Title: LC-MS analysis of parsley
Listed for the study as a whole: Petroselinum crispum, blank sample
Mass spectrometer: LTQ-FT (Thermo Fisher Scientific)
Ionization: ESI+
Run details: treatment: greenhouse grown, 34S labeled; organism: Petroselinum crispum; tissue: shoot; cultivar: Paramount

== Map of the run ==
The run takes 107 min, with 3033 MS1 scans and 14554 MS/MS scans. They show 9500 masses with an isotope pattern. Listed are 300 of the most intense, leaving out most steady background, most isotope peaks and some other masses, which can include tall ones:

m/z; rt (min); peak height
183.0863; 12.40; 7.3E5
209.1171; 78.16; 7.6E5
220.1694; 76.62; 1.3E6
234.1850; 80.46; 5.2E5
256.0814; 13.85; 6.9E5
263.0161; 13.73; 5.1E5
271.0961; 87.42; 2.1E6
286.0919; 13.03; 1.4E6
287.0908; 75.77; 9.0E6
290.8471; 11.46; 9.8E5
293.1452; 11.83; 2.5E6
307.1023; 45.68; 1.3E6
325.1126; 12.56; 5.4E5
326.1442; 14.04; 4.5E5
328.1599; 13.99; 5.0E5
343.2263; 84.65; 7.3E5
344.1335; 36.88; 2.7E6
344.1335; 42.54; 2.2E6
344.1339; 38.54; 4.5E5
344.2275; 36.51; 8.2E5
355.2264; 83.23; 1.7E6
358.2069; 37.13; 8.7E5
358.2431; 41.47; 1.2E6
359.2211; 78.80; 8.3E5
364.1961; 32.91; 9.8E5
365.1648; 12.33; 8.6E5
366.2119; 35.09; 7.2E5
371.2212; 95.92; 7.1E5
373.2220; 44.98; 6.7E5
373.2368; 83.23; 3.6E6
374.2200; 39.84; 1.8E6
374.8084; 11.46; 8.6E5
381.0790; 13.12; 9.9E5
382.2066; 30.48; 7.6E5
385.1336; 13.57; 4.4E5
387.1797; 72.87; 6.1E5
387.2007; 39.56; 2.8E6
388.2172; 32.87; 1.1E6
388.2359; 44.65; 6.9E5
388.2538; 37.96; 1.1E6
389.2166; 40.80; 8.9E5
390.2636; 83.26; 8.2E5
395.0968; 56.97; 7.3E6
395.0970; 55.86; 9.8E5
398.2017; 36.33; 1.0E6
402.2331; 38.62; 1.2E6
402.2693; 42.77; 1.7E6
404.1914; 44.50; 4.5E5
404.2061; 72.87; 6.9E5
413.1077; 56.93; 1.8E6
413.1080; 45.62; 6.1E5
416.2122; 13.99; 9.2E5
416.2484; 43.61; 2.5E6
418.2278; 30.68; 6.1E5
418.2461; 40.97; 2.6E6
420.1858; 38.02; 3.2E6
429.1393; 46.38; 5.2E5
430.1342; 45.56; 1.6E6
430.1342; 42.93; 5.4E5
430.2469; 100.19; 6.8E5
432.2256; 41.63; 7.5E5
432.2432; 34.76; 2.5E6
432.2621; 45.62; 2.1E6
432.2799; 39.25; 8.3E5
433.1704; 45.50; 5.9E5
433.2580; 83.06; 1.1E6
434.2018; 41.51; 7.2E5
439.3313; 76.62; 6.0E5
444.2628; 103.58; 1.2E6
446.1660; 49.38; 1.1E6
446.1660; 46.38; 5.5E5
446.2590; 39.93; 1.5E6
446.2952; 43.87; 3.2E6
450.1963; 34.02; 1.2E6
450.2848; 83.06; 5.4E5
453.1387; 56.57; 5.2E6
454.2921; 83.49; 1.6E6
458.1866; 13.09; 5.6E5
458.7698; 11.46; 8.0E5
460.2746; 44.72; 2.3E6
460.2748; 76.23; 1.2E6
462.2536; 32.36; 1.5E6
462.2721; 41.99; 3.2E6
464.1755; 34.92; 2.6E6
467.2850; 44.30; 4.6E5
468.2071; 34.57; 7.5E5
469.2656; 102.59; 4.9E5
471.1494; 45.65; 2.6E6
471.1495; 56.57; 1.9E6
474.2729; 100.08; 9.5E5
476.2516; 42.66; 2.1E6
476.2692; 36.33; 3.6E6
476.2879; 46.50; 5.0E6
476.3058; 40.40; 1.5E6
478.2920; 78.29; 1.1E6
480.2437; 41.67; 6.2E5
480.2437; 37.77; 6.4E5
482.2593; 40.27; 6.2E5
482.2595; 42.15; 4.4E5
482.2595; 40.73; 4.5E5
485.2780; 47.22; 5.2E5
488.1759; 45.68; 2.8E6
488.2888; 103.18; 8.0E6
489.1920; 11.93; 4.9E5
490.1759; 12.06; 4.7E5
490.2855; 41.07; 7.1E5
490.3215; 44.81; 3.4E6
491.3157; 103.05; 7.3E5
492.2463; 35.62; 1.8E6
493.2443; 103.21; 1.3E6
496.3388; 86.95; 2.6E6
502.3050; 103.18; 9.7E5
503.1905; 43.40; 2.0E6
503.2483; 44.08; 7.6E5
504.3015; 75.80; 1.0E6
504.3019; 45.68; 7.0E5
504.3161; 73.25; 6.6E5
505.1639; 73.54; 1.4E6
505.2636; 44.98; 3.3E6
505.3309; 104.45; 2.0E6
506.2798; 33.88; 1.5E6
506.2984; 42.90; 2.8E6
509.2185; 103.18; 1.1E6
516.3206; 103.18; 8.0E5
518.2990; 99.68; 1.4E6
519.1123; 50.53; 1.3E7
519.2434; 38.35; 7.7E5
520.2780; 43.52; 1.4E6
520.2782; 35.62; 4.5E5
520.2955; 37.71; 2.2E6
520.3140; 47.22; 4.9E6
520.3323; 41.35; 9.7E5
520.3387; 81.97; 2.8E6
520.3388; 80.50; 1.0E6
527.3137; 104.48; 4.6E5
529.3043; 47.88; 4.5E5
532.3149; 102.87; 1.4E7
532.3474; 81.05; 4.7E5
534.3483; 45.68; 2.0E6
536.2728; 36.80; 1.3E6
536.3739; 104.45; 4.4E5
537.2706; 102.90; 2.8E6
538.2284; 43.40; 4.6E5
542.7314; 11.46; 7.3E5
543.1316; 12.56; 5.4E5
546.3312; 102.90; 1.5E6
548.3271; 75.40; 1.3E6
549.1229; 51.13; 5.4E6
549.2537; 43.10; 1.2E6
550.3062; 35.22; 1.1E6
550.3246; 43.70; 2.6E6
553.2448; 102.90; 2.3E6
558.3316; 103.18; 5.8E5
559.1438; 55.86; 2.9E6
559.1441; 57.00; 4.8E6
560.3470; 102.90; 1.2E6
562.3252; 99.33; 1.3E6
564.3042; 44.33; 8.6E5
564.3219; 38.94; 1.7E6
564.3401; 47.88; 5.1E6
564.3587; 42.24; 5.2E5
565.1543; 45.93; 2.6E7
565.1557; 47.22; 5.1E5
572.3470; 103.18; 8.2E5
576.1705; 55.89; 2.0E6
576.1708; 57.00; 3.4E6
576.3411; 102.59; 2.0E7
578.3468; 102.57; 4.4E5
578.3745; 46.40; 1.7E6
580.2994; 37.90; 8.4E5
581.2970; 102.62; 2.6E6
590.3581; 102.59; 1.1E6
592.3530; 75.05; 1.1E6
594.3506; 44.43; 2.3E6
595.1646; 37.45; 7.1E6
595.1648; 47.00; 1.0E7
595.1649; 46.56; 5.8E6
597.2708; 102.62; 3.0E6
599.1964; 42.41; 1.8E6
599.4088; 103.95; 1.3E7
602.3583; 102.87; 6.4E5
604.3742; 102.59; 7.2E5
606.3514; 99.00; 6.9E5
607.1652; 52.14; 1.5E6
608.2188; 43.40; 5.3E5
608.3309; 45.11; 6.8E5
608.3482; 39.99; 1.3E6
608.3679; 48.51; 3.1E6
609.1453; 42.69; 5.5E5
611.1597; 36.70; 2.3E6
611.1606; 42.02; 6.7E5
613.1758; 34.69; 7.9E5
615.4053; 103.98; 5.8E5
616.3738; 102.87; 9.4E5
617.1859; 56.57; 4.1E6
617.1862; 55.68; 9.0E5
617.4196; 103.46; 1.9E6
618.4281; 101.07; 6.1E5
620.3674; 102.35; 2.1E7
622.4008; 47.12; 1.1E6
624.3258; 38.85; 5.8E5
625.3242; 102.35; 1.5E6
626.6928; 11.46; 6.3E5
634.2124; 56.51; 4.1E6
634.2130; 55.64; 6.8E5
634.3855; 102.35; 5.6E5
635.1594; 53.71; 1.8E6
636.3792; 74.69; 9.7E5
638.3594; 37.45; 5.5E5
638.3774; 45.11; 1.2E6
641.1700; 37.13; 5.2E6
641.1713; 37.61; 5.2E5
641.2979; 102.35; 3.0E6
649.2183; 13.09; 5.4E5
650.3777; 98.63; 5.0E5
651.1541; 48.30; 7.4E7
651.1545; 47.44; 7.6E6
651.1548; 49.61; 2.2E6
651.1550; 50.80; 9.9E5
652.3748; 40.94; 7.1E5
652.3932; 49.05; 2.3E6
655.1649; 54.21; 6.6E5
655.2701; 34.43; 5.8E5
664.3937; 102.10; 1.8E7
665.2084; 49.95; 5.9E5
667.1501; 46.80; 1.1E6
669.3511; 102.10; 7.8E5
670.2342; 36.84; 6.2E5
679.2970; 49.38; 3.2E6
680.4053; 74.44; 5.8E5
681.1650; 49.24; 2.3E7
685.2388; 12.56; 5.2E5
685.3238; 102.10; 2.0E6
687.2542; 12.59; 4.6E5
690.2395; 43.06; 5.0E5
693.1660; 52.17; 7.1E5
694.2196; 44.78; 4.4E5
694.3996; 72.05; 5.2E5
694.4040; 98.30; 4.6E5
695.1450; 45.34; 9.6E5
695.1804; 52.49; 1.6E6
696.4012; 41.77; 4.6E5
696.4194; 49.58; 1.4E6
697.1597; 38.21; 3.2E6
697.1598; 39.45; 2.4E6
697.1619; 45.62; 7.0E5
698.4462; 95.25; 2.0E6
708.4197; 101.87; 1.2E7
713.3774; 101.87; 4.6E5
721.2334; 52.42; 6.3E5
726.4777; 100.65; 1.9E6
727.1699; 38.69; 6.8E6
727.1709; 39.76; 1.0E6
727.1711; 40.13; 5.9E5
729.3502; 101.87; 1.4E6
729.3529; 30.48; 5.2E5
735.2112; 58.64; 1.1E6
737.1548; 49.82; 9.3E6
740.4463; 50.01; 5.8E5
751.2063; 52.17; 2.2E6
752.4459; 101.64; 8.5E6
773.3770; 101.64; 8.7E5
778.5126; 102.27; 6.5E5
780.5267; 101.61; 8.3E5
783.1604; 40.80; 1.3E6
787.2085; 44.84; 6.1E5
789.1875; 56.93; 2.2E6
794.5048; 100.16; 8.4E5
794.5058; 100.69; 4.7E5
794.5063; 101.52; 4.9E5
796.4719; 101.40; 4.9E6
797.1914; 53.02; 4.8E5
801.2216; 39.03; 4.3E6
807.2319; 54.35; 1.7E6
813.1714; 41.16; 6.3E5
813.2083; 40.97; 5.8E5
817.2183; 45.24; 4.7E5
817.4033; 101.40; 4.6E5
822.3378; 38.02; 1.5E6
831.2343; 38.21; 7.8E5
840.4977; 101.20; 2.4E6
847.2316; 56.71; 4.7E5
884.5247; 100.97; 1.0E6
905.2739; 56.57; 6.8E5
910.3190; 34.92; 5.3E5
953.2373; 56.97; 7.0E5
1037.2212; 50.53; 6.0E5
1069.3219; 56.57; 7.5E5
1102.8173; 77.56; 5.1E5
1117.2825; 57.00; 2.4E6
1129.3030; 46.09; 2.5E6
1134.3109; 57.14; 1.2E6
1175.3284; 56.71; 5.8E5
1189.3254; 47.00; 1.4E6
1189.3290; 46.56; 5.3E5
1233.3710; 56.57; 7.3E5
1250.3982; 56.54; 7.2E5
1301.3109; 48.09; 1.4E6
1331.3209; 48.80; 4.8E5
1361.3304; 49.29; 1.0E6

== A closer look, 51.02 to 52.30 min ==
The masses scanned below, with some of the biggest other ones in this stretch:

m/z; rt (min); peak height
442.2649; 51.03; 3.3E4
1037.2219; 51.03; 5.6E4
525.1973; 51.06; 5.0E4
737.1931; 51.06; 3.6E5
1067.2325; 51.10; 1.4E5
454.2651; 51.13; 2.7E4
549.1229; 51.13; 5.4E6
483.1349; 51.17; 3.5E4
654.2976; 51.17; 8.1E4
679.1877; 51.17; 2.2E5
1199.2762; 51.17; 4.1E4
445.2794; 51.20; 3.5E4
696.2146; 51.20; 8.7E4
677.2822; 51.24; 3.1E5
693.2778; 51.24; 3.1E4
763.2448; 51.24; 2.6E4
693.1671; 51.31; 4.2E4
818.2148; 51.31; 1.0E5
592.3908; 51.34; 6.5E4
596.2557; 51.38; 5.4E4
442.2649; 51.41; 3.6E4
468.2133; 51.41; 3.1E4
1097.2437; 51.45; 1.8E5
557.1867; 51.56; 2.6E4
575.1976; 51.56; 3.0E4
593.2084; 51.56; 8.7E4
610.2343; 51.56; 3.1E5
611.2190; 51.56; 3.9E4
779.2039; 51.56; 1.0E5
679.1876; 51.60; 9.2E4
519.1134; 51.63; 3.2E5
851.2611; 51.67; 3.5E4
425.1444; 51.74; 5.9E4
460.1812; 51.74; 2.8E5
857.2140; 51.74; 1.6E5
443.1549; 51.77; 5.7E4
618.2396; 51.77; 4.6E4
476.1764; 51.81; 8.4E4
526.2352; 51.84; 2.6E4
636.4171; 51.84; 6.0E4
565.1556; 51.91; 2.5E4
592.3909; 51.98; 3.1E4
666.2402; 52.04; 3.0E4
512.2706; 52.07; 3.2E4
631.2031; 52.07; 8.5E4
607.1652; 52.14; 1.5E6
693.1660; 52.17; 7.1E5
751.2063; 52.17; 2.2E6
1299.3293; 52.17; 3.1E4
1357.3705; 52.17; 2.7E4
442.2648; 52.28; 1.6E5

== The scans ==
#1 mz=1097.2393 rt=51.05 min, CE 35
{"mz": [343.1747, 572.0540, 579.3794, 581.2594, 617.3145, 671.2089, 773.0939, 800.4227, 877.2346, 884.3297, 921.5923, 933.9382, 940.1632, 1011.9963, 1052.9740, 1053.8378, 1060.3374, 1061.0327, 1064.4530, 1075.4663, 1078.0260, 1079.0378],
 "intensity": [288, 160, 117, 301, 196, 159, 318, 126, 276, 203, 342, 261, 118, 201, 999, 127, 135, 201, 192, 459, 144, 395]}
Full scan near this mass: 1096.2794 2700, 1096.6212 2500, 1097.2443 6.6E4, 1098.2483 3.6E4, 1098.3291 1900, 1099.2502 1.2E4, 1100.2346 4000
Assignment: Best ion formula, uncertain: C50H49O28+. Another ion of the same compound would help confirm this. Much of the strong signal is not assigned to this ion.

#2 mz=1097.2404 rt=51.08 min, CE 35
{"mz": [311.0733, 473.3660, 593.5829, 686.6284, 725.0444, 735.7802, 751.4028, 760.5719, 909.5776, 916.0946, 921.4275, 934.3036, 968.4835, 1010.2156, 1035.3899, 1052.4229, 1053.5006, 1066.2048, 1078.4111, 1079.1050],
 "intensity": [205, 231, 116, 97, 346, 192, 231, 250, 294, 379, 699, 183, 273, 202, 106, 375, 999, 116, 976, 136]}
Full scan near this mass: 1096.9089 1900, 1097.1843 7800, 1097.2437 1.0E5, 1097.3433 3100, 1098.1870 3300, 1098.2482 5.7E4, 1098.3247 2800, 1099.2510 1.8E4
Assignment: Best ion formula, uncertain: C50H49O28+. Another ion of the same compound would help confirm this. Much of the strong signal is not assigned to this ion.

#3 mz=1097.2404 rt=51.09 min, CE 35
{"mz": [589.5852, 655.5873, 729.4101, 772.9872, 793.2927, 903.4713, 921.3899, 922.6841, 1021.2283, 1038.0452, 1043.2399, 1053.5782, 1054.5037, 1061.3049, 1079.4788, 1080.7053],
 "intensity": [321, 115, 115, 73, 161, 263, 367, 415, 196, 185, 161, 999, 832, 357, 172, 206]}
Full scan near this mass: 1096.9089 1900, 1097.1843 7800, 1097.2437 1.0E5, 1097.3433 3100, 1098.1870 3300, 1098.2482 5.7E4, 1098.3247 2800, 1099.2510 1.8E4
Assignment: Best ion formula, uncertain: C50H49O28+. Another ion of the same compound would help confirm this. Much of the strong signal is not assigned to this ion.

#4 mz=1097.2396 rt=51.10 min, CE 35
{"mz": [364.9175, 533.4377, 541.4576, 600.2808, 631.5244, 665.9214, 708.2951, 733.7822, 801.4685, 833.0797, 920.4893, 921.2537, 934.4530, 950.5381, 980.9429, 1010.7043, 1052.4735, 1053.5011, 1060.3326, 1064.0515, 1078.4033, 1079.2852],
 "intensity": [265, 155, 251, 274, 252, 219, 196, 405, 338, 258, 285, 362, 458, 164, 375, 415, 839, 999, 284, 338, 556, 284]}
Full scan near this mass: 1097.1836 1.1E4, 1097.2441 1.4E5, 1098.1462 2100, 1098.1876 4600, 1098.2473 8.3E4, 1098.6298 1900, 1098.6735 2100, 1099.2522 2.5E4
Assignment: Best ion formula, uncertain: C50H49O28+. Another ion of the same compound would help confirm this. Much of the strong signal is not assigned to this ion.

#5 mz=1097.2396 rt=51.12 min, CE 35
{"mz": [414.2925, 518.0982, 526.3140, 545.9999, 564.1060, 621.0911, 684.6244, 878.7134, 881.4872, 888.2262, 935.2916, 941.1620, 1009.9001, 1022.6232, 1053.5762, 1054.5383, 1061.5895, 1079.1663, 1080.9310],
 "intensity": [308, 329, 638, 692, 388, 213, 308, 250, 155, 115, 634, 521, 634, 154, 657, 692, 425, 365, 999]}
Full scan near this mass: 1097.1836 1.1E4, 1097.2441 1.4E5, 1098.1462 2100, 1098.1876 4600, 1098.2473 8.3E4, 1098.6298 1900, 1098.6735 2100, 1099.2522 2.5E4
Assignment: Best ion formula, uncertain: C50H49O28+. Another ion of the same compound would help confirm this. Much of the strong signal is not assigned to this ion.

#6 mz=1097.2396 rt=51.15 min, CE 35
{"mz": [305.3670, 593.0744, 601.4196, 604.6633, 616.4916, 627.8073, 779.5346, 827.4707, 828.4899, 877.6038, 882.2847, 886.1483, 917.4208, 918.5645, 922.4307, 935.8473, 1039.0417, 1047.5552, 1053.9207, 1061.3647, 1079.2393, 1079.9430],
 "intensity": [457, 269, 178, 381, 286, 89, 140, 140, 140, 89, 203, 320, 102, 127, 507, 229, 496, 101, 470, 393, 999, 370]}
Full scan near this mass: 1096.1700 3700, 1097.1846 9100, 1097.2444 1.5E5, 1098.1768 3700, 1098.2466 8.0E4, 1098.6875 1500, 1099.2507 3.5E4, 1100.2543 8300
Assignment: Best ion formula, uncertain: C50H49O28+. Another ion of the same compound would help confirm this. Much of the strong signal is not assigned to this ion.

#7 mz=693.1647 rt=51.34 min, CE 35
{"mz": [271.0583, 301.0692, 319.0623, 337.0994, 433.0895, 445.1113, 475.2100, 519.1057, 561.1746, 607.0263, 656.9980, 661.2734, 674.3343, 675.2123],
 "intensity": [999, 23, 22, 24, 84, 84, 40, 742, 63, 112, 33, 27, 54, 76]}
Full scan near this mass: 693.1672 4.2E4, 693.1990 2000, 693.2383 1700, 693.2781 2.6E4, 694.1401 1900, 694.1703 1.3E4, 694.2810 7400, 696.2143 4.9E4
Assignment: Candidate ion formulas, none certain: C25H34N4O17P+, score 0.09.

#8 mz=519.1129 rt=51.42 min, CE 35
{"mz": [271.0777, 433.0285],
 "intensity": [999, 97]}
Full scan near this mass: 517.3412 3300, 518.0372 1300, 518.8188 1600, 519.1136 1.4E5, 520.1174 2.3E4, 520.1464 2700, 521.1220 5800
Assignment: Composition C24H23O13+; not identified further. A better scan would help confirm this.

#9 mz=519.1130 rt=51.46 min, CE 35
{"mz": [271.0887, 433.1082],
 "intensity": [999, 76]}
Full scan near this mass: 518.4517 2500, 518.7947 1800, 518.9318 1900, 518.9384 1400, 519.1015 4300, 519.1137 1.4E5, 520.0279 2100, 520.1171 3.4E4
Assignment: Composition C24H23O13+; not identified further. A better scan would help confirm this. Much of the strong signal is not assigned to this ion.

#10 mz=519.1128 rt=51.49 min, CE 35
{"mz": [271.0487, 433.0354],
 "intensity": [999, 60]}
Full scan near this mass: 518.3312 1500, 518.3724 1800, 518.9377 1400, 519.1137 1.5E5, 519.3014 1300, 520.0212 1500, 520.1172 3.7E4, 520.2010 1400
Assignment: Composition C24H23O13+; not identified further. A better scan would help confirm this. Much of the strong signal is not assigned to this ion.

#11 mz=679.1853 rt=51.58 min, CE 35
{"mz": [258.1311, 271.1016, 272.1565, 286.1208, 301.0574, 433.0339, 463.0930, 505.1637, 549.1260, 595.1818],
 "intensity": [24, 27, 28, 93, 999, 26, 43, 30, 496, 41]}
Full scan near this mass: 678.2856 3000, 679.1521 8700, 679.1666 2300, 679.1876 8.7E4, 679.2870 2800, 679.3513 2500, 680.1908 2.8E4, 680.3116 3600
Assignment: Candidate ion formulas, none certain: C25H36N4O16P+, score 0.12.

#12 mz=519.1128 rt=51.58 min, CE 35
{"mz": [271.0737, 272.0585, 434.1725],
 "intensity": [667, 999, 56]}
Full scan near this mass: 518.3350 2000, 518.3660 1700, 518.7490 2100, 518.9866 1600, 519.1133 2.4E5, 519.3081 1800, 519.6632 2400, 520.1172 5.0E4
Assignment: Best ion formula, uncertain: C24H23O13+. May be an in-source fragment. Much of the strong signal is not assigned to this ion.

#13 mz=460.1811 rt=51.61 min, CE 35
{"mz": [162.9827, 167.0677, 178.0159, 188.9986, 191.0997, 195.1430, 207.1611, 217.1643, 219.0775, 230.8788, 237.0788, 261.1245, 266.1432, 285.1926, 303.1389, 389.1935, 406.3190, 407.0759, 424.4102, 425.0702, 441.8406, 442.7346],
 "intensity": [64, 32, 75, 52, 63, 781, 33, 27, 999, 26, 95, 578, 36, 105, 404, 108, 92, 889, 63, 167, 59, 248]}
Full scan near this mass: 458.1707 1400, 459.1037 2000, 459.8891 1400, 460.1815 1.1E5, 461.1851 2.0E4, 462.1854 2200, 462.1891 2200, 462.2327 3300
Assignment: Best ion formula, uncertain: C20H30NO11+. A better scan would help confirm this. Much of the strong signal is not assigned to this ion.

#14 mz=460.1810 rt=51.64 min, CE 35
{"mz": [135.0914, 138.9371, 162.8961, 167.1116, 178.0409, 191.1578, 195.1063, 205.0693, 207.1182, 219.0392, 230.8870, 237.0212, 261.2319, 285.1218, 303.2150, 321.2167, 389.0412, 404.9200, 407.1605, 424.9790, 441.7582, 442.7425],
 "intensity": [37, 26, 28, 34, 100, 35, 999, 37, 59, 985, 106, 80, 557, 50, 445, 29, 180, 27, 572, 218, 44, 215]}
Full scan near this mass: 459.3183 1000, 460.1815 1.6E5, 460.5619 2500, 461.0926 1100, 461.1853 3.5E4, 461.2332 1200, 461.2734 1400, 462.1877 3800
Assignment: Best ion formula, uncertain: C20H30NO11+. A better scan would help confirm this. Much of the strong signal is not assigned to this ion.

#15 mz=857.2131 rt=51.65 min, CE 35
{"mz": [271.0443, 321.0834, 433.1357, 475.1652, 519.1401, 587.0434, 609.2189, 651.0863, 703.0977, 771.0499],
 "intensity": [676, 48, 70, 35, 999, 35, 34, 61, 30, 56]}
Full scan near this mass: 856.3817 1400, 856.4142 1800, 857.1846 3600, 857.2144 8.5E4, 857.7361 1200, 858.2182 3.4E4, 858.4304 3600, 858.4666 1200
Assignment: Best ion formula, uncertain: C40H41O21+. A better scan would help confirm this.

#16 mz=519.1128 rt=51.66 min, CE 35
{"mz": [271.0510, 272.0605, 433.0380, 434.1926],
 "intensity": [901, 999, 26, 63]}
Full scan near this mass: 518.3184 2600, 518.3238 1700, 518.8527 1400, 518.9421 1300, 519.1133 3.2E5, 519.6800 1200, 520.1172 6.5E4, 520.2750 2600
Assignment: Candidate ion formulas, none certain: C22H24NaO13+, score 0.15.

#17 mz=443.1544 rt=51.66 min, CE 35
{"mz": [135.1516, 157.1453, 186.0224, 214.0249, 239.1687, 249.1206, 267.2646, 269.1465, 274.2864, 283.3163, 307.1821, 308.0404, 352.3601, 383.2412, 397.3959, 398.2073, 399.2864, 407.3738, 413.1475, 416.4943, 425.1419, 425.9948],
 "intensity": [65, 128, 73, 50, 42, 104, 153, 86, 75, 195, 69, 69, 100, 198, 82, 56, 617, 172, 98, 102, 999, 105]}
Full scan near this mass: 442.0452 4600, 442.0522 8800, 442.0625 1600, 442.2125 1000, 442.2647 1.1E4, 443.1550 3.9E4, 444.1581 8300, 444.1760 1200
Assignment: Best ion formula, uncertain: C20H27O11+. Another ion of the same compound would help confirm this. Much of the strong signal is not assigned to this ion.

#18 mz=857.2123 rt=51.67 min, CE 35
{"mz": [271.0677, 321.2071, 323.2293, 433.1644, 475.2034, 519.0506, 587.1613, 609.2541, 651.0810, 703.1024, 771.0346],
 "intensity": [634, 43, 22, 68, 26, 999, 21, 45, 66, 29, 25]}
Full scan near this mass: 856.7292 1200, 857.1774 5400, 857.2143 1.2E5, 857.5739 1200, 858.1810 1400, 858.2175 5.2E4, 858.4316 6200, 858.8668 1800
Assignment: Best ion formula, uncertain: C40H41O21+. A better scan would help confirm this.

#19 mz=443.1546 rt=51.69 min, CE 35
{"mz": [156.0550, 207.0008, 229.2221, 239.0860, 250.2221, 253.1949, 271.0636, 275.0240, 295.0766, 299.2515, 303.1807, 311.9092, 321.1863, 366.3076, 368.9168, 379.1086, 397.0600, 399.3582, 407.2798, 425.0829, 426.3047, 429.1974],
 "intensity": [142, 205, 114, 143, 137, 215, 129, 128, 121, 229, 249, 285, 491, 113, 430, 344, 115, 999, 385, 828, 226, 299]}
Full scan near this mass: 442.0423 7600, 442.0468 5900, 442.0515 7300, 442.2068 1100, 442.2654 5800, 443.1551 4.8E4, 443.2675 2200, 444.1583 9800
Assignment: Best ion formula, uncertain: C20H27O11+. Another ion of the same compound would help confirm this. Much of the strong signal is not assigned to this ion.

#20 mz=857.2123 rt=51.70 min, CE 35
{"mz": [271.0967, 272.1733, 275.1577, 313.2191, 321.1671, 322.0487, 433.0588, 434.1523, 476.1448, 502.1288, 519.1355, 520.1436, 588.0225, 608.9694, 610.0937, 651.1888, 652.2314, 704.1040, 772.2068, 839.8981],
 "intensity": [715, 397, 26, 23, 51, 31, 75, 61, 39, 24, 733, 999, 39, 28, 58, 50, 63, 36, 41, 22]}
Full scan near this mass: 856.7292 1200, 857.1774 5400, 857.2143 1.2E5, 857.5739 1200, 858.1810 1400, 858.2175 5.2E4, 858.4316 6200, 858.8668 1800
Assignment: Best ion formula, uncertain: C40H41O21+. A better scan would help confirm this. (p = 0.81).
Peaks: 271.0967: C16H15O4+; 519.1355: C21H27O15+; 520.1436: C21H28O15+•; 651.1888: C37H31O11+

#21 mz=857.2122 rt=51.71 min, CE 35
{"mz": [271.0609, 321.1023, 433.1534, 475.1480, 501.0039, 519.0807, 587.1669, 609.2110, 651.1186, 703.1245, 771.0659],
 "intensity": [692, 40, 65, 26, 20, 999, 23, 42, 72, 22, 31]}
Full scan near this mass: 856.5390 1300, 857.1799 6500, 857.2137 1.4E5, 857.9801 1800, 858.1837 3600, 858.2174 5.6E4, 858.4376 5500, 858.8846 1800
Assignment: Best ion formula, uncertain: C40H41O21+. A better scan would help confirm this. (p = 0.81).
Peaks: 271.0609: C15H11O5+; 321.1023: C9H21O12+; 519.0807: C16H23O19+; 609.2110: C36H33O9+; 651.1186: C28H27O18+

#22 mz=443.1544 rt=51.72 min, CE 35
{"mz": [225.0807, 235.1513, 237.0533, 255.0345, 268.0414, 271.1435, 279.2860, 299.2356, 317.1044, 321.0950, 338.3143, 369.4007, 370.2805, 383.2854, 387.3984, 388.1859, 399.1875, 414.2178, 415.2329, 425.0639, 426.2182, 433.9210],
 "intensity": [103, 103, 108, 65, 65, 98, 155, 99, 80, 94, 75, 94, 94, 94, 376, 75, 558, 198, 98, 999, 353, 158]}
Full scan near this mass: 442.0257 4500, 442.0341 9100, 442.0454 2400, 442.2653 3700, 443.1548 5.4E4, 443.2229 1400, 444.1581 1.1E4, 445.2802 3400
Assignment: Best ion formula, uncertain: C20H27O11+. Another ion of the same compound would help confirm this. Much of the strong signal is not assigned to this ion.

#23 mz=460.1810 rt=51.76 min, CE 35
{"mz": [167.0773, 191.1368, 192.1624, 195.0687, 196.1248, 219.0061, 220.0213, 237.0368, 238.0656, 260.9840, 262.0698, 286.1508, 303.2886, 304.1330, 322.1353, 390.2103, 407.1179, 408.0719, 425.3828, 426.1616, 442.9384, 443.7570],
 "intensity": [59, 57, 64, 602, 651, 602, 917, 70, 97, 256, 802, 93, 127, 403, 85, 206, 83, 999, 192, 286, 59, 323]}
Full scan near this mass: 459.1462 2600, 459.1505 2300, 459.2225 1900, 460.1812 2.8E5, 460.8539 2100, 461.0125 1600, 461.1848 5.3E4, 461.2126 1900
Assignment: Best ion formula, uncertain: C20H30NO11+. A better scan would help confirm this.

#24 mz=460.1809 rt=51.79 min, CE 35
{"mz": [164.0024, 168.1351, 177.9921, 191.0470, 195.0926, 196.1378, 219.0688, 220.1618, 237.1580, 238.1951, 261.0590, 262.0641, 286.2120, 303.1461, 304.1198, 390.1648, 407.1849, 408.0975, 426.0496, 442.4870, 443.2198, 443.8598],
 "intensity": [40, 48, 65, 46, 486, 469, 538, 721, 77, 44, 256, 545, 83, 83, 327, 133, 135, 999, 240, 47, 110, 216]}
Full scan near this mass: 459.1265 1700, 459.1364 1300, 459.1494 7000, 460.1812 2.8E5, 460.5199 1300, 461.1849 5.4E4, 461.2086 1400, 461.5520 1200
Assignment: Best ion formula, uncertain: C20H30NO11+. A better scan would help confirm this. Much of the strong signal is not assigned to this ion.

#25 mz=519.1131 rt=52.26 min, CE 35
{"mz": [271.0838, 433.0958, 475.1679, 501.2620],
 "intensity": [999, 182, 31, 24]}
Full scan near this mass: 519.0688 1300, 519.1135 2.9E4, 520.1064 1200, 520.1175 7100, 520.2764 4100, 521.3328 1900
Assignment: Best ion formula, uncertain: C24H23O13+. May be an in-source fragment.

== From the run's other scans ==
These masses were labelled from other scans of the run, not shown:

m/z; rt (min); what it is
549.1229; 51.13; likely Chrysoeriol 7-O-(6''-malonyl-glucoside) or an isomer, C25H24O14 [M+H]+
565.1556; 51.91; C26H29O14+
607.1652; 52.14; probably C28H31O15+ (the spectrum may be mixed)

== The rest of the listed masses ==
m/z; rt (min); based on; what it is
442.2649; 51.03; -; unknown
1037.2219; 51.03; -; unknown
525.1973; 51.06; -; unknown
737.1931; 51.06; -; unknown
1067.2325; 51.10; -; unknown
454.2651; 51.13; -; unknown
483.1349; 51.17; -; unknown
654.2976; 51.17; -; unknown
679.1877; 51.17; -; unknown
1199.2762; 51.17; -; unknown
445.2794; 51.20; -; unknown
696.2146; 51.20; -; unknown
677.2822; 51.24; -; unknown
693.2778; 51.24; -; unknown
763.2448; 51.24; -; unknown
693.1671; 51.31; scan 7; unknown
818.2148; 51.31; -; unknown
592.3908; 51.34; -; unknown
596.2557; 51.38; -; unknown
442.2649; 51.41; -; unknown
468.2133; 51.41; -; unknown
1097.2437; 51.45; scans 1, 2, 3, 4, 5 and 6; tentatively C50H49O28+ (the spectrum may be mixed)
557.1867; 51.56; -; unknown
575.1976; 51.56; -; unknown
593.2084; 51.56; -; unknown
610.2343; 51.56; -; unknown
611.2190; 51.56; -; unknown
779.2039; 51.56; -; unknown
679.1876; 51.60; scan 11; unknown
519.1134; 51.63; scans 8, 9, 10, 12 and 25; probably C24H23O13+
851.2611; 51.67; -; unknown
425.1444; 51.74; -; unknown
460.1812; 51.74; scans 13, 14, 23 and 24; tentatively C20H30NO11+ (the spectrum may be mixed)
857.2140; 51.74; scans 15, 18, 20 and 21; tentatively C40H41O21+
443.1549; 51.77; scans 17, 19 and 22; tentatively C20H27O11+ (the spectrum may be mixed)
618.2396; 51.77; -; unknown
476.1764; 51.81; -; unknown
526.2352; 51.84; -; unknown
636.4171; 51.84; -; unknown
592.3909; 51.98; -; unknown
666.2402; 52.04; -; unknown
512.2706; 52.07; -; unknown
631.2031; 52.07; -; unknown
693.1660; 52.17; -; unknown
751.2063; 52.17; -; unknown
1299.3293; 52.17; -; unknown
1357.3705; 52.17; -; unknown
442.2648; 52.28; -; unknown